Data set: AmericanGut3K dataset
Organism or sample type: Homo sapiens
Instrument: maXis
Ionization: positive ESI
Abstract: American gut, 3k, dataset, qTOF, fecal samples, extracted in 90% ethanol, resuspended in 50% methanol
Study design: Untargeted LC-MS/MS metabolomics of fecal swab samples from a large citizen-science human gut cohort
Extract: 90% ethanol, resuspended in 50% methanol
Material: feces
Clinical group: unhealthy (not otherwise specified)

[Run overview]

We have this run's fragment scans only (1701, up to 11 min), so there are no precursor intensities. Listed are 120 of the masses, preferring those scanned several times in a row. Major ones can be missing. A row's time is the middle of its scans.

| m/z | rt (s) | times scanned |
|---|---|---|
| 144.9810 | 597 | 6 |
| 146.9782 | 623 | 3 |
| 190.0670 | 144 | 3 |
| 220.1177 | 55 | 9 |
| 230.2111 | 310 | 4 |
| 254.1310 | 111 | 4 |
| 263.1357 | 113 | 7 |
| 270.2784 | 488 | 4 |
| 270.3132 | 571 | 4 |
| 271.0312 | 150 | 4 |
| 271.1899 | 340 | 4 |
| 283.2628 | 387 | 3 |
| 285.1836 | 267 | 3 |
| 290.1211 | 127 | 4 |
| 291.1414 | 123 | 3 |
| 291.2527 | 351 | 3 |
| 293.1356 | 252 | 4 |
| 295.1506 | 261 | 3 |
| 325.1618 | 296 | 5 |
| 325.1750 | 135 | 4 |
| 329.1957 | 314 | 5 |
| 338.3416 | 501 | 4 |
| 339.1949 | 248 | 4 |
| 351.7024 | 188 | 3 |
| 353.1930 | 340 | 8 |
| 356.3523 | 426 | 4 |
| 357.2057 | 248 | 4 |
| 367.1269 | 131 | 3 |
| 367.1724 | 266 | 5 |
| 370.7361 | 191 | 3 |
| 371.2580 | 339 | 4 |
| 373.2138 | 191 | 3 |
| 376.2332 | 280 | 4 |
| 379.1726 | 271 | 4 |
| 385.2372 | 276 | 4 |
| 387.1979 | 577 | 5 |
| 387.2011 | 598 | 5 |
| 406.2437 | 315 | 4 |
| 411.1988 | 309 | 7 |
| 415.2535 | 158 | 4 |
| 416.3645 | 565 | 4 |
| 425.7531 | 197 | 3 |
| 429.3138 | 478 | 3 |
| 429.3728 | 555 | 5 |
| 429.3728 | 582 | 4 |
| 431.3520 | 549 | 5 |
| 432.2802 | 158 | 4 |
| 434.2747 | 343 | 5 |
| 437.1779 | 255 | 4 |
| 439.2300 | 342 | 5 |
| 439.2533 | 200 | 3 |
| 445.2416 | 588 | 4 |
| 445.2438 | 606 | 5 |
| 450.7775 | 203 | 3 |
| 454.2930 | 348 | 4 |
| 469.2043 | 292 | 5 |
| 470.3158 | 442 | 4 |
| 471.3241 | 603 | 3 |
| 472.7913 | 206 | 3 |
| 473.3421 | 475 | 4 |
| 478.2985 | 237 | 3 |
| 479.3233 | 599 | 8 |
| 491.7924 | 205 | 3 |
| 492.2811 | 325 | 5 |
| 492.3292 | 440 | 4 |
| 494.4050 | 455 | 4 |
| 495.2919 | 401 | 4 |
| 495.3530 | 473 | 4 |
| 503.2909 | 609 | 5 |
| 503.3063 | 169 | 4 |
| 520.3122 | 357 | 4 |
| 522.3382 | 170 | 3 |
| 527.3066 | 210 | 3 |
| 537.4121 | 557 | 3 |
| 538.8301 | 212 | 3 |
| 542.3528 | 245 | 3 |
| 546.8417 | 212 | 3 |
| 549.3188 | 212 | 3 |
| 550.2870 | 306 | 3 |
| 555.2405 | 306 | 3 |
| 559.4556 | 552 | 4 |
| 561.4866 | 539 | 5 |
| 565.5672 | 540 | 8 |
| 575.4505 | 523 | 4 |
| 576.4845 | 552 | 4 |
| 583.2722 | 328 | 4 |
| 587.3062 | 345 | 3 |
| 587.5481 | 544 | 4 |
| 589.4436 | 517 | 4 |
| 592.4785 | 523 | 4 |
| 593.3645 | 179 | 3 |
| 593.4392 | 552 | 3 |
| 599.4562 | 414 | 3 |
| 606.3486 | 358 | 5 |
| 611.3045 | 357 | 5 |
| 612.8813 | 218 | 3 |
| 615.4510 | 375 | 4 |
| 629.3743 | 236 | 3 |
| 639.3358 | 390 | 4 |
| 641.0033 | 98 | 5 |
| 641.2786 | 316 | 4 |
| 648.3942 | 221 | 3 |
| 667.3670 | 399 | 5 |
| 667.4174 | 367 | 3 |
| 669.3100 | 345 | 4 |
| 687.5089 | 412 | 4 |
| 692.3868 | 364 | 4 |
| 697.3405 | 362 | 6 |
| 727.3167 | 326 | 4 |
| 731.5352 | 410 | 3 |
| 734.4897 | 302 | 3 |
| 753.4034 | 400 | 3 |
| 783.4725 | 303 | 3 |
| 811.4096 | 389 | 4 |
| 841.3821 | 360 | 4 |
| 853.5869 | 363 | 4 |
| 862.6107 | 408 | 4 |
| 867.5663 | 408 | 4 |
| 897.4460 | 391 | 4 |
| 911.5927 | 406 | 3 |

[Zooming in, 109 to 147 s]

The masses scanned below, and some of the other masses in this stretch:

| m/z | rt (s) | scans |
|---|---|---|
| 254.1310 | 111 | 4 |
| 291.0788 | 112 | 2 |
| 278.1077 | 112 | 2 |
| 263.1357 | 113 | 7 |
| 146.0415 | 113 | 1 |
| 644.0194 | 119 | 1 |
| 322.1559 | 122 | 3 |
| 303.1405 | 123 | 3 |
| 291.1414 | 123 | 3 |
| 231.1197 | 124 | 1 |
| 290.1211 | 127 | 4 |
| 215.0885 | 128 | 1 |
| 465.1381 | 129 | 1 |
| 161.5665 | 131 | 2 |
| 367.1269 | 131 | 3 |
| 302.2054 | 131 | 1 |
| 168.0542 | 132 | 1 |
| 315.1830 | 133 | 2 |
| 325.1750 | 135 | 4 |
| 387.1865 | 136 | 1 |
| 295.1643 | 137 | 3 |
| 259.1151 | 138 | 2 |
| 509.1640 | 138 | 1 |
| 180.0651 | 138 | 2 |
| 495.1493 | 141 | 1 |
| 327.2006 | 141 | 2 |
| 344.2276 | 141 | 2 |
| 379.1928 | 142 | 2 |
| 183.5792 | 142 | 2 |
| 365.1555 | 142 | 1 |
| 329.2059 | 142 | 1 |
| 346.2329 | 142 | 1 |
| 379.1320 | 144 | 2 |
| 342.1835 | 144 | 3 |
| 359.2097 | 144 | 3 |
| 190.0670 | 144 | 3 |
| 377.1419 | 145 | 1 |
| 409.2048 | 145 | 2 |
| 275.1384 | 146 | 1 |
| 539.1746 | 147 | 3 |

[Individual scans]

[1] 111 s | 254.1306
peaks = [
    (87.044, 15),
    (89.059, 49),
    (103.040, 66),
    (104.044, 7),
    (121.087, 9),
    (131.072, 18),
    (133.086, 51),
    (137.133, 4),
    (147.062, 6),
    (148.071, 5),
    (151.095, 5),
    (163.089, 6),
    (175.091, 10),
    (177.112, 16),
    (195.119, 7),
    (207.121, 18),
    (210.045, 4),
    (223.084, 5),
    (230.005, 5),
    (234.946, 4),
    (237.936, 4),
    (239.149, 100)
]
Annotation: Not annotated.

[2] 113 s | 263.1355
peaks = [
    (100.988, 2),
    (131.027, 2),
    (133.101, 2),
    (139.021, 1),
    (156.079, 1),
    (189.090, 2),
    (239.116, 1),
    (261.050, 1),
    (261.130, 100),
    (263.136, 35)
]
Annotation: Best ion formula, uncertain: C12H20N2NaO3+. This ion alone may not settle the call.

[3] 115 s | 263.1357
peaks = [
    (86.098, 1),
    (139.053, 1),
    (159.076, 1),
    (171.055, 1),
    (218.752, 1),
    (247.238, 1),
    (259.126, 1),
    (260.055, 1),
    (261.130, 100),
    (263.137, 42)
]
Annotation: Best ion formula, uncertain: C12H20N2NaO3+. This ion alone may not settle the call.

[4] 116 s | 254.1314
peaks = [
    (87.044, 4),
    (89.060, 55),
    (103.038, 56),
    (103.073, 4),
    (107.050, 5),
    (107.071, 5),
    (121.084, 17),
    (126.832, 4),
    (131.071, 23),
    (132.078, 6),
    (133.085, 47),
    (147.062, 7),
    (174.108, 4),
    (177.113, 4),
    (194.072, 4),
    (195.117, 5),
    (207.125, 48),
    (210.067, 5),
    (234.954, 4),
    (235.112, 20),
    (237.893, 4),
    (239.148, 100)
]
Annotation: No confident match or formula.

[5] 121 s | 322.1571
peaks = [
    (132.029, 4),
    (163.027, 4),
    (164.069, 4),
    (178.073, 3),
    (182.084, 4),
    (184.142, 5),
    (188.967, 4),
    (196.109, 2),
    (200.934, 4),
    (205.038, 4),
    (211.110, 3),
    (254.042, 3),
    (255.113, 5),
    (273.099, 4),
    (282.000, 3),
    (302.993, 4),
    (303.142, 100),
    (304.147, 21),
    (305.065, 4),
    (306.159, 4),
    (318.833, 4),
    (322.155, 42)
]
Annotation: Best ion formula, uncertain: C19H20N3O2+. A better scan would help confirm this.

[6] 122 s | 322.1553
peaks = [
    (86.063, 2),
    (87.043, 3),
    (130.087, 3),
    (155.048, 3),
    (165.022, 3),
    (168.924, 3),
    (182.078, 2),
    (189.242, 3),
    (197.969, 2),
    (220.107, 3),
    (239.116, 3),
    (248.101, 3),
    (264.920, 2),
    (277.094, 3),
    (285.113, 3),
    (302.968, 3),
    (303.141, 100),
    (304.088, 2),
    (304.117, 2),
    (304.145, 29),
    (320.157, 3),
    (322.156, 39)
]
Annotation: Best ion formula, uncertain: C19H20N3O2+. A better scan would help confirm this.

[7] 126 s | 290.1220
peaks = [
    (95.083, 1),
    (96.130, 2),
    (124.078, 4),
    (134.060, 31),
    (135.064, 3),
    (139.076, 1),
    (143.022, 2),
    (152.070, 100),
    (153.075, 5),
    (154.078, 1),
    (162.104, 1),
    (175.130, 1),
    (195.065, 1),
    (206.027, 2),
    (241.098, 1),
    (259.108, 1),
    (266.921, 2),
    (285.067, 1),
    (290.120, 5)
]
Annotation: Best ion formula, uncertain: C12H20NO7+.
Peaks: 134.060 C8H8NO+; 152.070 C8H10NO2+; 290.120 C12H20NO7+ (precursor)

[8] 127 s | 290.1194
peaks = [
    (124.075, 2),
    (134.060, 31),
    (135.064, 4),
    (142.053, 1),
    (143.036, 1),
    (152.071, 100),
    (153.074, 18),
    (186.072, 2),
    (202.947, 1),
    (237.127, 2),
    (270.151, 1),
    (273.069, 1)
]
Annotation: Formula candidates: C10H21NNaO7+ 0.11.

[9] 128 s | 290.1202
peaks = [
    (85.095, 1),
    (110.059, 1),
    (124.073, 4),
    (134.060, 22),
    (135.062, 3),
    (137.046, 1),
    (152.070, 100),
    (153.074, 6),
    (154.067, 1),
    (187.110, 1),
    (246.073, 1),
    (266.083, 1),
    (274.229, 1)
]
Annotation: Formula candidates: C16H20NO2S+ 0.57. The first would be C16H19NO2S as [M+H]+. Under C16H20NO2S+: assigned product ions: 152.070 C8H10NO2+, 134.060 C8H8NO+.

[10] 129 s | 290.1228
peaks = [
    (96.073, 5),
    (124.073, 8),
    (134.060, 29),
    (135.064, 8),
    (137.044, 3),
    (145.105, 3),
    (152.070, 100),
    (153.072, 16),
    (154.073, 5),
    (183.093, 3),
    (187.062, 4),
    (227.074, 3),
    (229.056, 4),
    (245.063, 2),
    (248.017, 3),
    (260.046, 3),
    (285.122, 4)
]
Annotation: Best ion formula, uncertain: C12H20NO7+.
Peaks: 134.060 C8H8NO+; 152.070 C8H10NO2+

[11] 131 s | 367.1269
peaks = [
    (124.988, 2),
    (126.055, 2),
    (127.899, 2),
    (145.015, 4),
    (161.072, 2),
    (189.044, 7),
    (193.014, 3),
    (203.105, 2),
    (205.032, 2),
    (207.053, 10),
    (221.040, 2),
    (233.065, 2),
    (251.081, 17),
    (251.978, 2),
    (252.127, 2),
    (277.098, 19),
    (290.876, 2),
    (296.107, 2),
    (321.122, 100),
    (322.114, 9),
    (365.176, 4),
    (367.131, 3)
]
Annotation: Best ion formula, uncertain: C20H19N2O5+. A better scan would help confirm this.
Peaks: 207.053 C10H9NO4+•; 251.081 C15H11N2O2+; 277.098 C17H13N2O2+ loss of C3H6O3; 321.122 C19H17N2O3+ loss of CH2O2; 367.131 C20H19N2O5+ (precursor)

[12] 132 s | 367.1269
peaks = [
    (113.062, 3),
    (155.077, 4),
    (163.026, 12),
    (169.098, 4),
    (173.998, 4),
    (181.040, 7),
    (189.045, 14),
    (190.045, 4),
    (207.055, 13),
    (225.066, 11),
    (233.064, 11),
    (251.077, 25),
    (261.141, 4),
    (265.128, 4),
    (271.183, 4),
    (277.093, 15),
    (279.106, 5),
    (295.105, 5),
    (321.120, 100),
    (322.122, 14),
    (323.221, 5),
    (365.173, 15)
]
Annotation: Best ion formula, uncertain: C20H19N2O5+. A better scan would help confirm this.

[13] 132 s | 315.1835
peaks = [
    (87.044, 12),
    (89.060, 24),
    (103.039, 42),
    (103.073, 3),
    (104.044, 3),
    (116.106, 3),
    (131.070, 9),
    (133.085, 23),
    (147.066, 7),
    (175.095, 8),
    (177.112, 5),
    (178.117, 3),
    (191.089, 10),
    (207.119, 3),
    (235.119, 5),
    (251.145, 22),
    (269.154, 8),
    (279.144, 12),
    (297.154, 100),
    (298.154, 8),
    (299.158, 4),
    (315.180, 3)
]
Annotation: Reads as magnesium adduct ion (MgC15H31O3S+).

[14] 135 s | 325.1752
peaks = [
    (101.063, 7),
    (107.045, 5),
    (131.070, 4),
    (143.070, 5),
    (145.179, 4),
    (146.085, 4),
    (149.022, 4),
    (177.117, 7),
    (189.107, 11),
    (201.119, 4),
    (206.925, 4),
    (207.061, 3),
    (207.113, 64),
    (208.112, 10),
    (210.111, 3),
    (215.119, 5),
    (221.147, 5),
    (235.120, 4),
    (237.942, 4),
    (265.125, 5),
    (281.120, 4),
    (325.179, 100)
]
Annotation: Low-mass fragments fit 131.070 C6H11O3+. Formula candidates: C16H25N2O5+ 0.11.

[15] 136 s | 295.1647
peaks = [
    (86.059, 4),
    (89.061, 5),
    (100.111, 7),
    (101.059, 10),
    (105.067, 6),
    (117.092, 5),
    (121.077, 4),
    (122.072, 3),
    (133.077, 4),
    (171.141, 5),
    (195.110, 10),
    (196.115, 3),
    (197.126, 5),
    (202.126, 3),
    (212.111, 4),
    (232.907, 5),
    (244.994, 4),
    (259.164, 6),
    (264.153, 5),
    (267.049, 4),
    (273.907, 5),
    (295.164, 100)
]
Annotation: Best ion formula, uncertain: C15H23N2O4+. A better scan would help confirm this.

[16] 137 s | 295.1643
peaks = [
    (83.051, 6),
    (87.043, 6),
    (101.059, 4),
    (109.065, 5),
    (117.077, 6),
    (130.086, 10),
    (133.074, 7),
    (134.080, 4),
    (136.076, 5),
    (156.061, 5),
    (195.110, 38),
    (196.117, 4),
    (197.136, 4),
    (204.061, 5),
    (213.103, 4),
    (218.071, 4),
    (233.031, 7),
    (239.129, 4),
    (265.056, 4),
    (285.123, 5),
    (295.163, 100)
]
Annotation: Best ion formula, uncertain: C15H23N2O4+. A better scan would help confirm this.

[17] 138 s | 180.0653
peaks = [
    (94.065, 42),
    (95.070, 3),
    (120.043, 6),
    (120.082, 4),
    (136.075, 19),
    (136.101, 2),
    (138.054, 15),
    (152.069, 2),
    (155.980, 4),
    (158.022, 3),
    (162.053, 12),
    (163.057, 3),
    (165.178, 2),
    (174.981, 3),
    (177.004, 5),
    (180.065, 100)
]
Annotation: Tentatively 4-Acetamidobenzoic acid, CC(=O)Nc1ccc(C(=O)O)cc1 or a related isomer (C9H9NO3, [M+H]+). A better scan would help confirm this.
Candidates for C9H9NO3 [M+H]+, with the chance of each: 4-Acetamidobenzoic acid, CC(=O)Nc1ccc(C(=O)O)cc1 (0.42); 3-acetamidobenzoic acid, CC(=O)Nc1cccc(C(=O)O)c1 (0.03); none of these (0.55)
Peaks: 94.065 C6H8N+ loss of C3H2O3; 136.075 C8H10NO+ loss of CO2; 138.054 C7H8NO2+ loss of C2H2O; 152.069 C8H10NO2+ loss of CO; 180.065 C9H10NO3+ (precursor)

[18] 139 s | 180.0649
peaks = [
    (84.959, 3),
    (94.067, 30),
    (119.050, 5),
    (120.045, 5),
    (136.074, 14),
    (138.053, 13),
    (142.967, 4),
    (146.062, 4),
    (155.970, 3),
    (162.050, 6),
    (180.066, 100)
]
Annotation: Best ion formula, uncertain: C9H10NO3+. A better scan would help confirm this.

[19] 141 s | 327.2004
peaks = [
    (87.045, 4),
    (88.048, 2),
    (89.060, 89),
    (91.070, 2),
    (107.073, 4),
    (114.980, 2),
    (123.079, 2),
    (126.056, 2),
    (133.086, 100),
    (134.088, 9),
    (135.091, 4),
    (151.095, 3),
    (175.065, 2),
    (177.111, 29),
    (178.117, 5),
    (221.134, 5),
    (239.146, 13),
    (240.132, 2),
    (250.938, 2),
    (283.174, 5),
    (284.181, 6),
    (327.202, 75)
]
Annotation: [M+H]+ of C14H30O8; best candidate, uncertain: heptaethylene glycol, OCCOCCOCCOCCOCCOCCOCCO. A better scan would help confirm this.
Candidates for C14H30O8 [M+H]+, with the chance of each: heptaethylene glycol, OCCOCCOCCOCCOCCOCCOCCO (0.54); none of these (0.46)
Peaks: 89.060 C4H9O2+; 283.174 C12H27O7+ loss of C2H4O; 327.202 C14H31O8+ (precursor)

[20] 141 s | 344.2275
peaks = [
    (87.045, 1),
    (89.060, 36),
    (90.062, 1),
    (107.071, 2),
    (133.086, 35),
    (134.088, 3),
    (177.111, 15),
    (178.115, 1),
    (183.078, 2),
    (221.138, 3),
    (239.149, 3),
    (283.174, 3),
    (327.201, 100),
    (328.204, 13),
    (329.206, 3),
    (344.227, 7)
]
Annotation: Appears at about the same time as scan 19, and together they fit one molecule, C14H30O8, as [M+H]+ there and [M+NH4]+ here. C14H30O8, seen as [M+NH4]+; assigned to heptaethylene glycol, OCCOCCOCCOCCOCCOCCOCCO. Class: Organooxygen compounds.
Candidates for C14H30O8 [M+NH4]+, with the chance of each: heptaethylene glycol, OCCOCCOCCOCCOCCOCCOCCO (0.97); none of these (0.03)
Peaks: 89.060 C4H9O2+ from *CCOCCO; 177.111 C8H17O4+ from *CCOCCOCCOCCO; 327.201 C14H31O8+ loss of NH3; 344.227 C14H34NO8+ (precursor)

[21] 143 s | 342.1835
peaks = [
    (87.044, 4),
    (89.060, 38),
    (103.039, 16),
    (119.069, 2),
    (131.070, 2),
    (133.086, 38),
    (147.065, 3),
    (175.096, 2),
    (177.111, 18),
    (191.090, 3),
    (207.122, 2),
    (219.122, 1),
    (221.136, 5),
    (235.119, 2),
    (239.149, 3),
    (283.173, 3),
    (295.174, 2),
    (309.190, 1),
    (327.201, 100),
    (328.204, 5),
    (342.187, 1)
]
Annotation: Reads as magnesium adduct ion (MgC18H28N3S+).

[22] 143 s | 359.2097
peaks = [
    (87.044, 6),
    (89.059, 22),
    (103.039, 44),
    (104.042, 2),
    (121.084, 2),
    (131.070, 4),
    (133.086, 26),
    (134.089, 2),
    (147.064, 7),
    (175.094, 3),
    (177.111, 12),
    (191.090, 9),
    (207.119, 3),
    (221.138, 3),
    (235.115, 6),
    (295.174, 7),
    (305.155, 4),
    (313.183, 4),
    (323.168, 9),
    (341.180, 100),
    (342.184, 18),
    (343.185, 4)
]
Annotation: Reads as magnesium adduct ion (MgC17H35O4S+).

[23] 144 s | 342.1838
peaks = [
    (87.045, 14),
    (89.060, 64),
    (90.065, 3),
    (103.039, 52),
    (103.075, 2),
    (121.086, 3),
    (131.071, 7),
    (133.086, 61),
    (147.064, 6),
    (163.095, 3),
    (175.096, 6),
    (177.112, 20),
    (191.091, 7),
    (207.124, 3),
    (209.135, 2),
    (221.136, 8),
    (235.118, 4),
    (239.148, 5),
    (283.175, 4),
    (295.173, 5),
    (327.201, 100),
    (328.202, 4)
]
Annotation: Reads as magnesium adduct ion (MgC18H28N3S+).

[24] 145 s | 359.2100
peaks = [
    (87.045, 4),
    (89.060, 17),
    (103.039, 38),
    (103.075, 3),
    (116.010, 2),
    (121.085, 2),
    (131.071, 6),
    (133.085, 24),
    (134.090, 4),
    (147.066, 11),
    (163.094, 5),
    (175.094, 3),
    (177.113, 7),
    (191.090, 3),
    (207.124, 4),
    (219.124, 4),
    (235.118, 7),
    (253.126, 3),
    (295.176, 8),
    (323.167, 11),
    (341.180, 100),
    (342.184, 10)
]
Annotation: Reads as magnesium adduct ion (MgC17H35O4S+).

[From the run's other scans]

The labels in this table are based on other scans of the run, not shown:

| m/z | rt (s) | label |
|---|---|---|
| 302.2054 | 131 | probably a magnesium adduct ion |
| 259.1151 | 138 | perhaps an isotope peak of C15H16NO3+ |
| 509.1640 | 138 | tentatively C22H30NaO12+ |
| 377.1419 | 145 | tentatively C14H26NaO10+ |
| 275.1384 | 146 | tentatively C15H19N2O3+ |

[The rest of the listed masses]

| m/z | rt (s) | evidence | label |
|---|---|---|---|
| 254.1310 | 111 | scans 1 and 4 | unassigned |
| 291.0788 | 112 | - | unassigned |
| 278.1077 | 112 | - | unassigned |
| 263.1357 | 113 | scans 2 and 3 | tentatively C12H20N2NaO3+ |
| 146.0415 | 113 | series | probably a PEG-type polymer or detergent, one of a series 44.026 Da apart in neutral mass |
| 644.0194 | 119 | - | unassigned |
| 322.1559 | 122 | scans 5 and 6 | tentatively C19H20N3O2+ |
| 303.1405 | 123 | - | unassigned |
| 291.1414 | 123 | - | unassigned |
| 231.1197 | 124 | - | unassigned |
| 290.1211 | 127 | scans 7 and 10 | tentatively C12H20NO7+ |
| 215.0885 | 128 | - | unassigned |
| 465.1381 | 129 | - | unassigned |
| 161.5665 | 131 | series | probably a PEG-type polymer or detergent, one of a series 44.026 Da apart in neutral mass |
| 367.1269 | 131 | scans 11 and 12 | tentatively C20H19N2O5+ |
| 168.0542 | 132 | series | probably a PEG-type polymer or detergent, one of a series 44.026 Da apart in neutral mass |
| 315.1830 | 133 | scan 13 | probably a magnesium adduct ion, in a PEG-type series, so probably a contaminant |
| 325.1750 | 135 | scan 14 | unassigned |
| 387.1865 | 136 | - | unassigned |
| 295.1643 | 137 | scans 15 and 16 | tentatively C15H23N2O4+ |
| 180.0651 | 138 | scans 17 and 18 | tentatively 4-Acetamidobenzoic acid or an isomer, C9H9NO3 [M+H]+ |
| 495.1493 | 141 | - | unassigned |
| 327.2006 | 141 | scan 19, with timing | probably [M+H]+ of the molecule that gives 344.2276 (heptaethylene glycol), usually a lab contaminant |
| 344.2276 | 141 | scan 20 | heptaethylene glycol, C14H30O8 [M+NH4]+, usually a lab contaminant |
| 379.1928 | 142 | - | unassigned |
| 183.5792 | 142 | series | probably a PEG-type polymer or detergent, one of a series 44.026 Da apart in neutral mass |
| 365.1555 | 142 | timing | probably [M+K]+ of the molecule that gives 344.2276 (heptaethylene glycol), usually a lab contaminant |
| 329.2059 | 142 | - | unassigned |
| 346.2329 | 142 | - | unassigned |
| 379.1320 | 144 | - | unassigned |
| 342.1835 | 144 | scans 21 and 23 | probably a magnesium adduct ion, in a PEG-type series, so probably a contaminant |
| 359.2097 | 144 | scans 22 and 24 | probably a magnesium adduct ion, in a PEG-type series, so probably a contaminant |
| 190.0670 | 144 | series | probably a PEG-type polymer or detergent, one of a series 44.026 Da apart in neutral mass |
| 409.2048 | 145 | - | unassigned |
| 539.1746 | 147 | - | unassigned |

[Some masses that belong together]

- At 141 s, 3 masses probably come from one molecule, heptaethylene glycol (C14H30O8), usually a lab contaminant: 344.2276 [M+NH4]+, 327.2006 [M+H]+ and 365.1555 [M+K]+.